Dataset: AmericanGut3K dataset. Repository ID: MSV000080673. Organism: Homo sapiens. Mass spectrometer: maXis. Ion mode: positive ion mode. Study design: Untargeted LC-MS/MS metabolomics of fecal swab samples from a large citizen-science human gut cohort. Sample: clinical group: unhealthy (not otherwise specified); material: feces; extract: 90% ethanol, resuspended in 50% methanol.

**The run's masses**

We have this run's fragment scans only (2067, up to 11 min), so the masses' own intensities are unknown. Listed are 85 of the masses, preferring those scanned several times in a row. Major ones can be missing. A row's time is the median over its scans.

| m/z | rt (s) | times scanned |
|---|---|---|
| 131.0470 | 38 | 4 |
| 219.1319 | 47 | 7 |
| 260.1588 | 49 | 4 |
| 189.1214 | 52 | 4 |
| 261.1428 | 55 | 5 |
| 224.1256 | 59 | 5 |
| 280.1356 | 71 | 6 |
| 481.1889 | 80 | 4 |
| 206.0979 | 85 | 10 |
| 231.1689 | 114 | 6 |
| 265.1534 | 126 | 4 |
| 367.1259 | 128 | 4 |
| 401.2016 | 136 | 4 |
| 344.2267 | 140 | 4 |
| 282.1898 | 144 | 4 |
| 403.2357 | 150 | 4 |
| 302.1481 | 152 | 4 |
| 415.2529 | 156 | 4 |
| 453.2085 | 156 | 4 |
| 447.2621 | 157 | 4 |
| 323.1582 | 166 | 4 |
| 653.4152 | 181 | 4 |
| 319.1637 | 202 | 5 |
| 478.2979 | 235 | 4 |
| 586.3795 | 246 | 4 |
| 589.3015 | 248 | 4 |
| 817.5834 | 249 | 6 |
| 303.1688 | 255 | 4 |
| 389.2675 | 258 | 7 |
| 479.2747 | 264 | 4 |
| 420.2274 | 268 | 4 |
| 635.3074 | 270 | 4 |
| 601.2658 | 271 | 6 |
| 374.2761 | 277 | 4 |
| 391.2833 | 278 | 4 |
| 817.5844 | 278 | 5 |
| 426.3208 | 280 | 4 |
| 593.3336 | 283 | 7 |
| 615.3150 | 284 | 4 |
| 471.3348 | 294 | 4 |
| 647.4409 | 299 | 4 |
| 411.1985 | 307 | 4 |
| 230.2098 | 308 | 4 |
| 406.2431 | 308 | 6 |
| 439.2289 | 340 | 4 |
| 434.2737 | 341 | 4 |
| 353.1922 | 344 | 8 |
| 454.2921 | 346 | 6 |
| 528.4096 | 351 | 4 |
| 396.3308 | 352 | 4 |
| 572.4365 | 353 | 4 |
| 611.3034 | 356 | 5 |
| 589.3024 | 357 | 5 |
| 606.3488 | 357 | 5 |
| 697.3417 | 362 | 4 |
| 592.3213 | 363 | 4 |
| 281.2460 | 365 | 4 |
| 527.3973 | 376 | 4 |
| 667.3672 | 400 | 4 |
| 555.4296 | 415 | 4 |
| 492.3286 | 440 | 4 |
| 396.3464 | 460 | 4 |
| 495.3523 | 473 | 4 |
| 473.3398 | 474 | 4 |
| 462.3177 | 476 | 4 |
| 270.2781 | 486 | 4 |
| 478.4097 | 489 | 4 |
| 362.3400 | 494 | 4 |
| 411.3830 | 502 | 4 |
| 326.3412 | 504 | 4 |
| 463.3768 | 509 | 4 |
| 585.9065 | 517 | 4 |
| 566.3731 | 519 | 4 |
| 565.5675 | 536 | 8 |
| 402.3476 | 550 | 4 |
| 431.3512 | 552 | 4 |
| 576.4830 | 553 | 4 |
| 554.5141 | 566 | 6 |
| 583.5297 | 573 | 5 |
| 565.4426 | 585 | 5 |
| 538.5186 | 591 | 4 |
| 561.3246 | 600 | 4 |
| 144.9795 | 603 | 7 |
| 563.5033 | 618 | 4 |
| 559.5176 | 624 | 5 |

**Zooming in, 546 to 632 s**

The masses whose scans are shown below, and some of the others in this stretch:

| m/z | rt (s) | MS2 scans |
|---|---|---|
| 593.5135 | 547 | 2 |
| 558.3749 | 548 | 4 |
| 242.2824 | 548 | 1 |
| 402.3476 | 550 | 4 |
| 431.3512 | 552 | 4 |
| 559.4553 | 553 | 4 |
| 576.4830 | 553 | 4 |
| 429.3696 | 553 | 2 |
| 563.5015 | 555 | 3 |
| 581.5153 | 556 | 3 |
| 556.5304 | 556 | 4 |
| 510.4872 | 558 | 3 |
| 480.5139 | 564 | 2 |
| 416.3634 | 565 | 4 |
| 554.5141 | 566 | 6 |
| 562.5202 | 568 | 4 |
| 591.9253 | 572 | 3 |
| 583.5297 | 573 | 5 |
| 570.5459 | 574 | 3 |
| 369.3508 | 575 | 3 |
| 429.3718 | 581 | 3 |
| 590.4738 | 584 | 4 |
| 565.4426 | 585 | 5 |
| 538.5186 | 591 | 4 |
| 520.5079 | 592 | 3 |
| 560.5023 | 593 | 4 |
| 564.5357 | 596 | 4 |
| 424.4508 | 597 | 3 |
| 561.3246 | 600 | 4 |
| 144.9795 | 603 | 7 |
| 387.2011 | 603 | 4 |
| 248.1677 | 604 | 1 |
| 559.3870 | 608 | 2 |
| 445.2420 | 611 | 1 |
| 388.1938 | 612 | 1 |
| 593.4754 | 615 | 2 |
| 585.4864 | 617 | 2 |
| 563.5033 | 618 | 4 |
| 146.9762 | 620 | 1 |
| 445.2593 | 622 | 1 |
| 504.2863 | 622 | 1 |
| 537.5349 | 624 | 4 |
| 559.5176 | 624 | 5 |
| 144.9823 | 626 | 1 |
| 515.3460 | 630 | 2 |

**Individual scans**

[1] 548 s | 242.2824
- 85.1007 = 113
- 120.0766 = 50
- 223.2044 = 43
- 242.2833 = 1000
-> Ion formula C16H36N+; adduct and structure open.
Annotated peaks:
m/z 85.1007 C6H13+
m/z 242.2833 C16H36N+ (precursor)

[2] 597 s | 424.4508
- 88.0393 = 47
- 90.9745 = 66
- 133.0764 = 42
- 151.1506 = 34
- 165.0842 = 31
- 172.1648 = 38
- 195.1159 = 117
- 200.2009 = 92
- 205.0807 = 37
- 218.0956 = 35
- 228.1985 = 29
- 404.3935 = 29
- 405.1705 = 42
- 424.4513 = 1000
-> Tentative composition C28H58NO+. This scan alone may not settle the call.

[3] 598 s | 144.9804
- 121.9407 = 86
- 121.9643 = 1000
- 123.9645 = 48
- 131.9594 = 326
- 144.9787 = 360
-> Tentative composition C2H7ClO3P+. This scan alone may not settle the call. Some main peaks are unassigned, so the spectrum may be mixed.

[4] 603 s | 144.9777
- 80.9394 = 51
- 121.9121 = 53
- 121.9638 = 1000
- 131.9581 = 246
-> Likely inorganic or metal-containing ion. This scan alone may not settle the call.

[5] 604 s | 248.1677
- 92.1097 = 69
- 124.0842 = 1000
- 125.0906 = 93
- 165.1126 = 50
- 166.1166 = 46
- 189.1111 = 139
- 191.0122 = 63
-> Tentative composition C11H23N2O4+. What was isolated is the M+1 isotope of that ion.

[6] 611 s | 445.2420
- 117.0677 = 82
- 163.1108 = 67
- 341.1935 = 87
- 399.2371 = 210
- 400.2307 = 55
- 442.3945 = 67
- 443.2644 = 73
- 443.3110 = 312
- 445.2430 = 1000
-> Tentative composition C28H33N2O3+. This scan alone may not settle the call.

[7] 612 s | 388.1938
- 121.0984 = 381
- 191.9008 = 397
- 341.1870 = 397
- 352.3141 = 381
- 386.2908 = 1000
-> Tentative composition C21H27N2O5+. What was isolated is the M+1 isotope of that ion.

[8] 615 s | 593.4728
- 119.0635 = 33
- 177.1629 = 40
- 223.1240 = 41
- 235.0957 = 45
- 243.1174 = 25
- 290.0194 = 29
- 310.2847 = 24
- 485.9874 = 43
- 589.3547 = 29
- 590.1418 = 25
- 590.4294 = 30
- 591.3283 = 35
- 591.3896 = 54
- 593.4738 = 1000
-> Tentative composition C36H65O6+. This scan alone may not settle the call.

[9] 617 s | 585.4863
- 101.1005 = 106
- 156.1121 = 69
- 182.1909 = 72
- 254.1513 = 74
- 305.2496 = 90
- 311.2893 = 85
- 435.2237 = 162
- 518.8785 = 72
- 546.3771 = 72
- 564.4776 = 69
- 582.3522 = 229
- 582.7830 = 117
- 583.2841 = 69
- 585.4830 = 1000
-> Tentative composition C36H66NaO4+. Another ion of the same compound would help confirm this.

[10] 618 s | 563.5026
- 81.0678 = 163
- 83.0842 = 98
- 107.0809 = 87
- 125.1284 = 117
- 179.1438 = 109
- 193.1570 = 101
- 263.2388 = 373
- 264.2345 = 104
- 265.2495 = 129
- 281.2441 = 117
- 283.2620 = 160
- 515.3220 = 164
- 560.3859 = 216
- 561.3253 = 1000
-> Ion formula C36H67O4+; adduct and structure open. This scan alone may not settle the call. Some main peaks are unassigned, so the spectrum may be mixed.

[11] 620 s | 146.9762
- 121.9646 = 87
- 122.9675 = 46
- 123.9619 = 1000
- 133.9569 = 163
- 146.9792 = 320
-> Likely inorganic or metal-containing ion.

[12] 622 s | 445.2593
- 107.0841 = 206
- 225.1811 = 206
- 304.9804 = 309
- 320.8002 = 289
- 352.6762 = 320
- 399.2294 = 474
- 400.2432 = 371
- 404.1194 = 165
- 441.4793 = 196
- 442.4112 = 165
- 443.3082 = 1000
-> Tentative composition C27H33N4O2+. This scan alone may not settle the call.

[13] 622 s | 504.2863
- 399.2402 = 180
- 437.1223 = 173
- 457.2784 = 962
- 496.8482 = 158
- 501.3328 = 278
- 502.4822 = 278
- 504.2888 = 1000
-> Tentative composition C26H43NNaO7+. This scan alone may not settle the call.

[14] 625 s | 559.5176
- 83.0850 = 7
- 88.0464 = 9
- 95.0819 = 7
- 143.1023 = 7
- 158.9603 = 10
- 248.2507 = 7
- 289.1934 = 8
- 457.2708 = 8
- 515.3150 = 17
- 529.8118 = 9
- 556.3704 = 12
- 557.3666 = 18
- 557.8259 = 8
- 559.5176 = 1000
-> Ion formula C34H68N2NaO2+; adduct and structure open. Another ion of the same compound would help confirm this.

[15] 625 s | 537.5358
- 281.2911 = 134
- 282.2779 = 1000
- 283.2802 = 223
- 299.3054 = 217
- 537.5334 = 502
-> [M+H]+ of C34H68N2O2; a weak lead is N-[2-(hexadecanoylamino)ethyl]hexadecanamide, CCCCCCCCCCCCCCCC(=O)NCCNC(=O)CCCCCCCCCCCCCCC or something close to it.
Annotated peaks:
m/z 281.2911 C18H37N2+
m/z 282.2779 C18H36NO+
m/z 299.3054 C18H39N2O+
m/z 537.5334 C34H69N2O2+ (precursor)

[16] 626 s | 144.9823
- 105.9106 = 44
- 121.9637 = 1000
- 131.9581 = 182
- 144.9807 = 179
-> Ion formula C2H7ClO3P+; adduct and structure open. This scan alone may not settle the call. Some main peaks are unassigned, so the spectrum may be mixed.

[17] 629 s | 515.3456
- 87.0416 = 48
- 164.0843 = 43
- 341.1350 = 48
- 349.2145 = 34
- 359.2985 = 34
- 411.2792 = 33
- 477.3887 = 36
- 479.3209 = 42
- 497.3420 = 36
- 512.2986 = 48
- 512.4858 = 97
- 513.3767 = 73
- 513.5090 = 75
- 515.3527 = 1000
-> Neutral losses: 2 H2O to 479.3209. By mass alone: 87.0416 C4H7O2+. Formula: undetermined. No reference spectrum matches.

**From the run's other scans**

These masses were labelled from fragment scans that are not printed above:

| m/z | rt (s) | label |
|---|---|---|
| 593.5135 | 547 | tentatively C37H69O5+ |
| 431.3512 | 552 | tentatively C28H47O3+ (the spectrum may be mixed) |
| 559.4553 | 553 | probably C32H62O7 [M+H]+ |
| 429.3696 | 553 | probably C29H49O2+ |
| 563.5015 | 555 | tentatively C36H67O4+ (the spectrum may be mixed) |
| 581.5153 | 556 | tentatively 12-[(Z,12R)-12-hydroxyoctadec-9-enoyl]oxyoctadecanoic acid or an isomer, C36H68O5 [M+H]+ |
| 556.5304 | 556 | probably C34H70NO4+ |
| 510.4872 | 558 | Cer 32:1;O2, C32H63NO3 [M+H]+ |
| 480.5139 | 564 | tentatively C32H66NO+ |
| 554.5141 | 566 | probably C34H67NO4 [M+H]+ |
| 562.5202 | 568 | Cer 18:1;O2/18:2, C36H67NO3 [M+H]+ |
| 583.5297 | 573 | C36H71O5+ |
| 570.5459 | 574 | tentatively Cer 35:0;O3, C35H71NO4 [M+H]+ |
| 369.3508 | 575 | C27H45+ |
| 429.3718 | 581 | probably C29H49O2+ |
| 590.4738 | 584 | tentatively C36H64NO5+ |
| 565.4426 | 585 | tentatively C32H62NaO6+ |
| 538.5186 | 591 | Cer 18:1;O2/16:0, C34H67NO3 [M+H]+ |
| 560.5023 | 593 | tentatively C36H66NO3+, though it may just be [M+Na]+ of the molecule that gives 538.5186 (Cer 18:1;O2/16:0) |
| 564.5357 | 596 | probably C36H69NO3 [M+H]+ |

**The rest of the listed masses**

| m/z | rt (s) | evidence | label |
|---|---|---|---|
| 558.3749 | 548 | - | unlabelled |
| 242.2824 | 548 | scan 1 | C16H36N+ |
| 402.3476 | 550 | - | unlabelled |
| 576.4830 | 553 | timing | probably [M+NH4]+ of the molecule that gives 559.4553 (C32H62O7) |
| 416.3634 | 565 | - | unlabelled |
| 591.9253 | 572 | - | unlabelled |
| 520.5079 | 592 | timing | probably [M+H-H2O]+ of the molecule that gives 538.5186 (Cer 18:1;O2/16:0) |
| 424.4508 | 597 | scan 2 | tentatively C28H58NO+ |
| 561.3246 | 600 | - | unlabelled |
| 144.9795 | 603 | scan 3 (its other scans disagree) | tentatively C2H7ClO3P+ (the spectrum may be mixed) |
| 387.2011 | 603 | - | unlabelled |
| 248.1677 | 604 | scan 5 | perhaps an isotope peak of C11H23N2O4+ |
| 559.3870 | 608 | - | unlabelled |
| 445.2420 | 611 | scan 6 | tentatively C28H33N2O3+ |
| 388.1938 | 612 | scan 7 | perhaps an isotope peak of C21H27N2O5+ |
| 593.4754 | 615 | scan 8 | tentatively C36H65O6+ |
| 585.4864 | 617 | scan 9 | tentatively C36H66NaO4+ |
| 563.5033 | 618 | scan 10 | probably C36H67O4+ (the spectrum may be mixed) |
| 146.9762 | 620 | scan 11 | probably an inorganic or metal-containing ion |
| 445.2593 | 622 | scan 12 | tentatively C27H33N4O2+ |
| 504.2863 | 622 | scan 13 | tentatively C26H43NNaO7+ |
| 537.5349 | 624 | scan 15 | tentatively N-[2-(hexadecanoylamino)ethyl]hexadecanamide or an isomer, C34H68N2O2 [M+H]+, usually a lab contaminant |
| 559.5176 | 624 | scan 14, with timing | probably [M+Na]+ of the molecule that gives 537.5349 (tentatively N-[2-(hexadecanoylamino)ethyl]hexadecanamide or an isomer), usually a lab contaminant |
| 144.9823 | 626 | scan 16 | probably C2H7ClO3P+ (the spectrum may be mixed) |
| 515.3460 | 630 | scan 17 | unlabelled |

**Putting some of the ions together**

- At 553 s, 2 masses probably come from one molecule, C32H62O7: 559.4553 [M+H]+ and 576.4830 [M+NH4]+.
- At 591 s, 2 masses probably come from one molecule, Cer 18:1;O2/16:0 (C34H67NO3): 538.5186 [M+H]+ and 520.5079 [M+H-H2O]+.
- At 624 s, 2 masses probably come from one molecule, tentatively N-[2-(hexadecanoylamino)ethyl]hexadecanamide or an isomer (C34H68N2O2), usually a lab contaminant: 537.5349 [M+H]+ and 559.5176 [M+Na]+.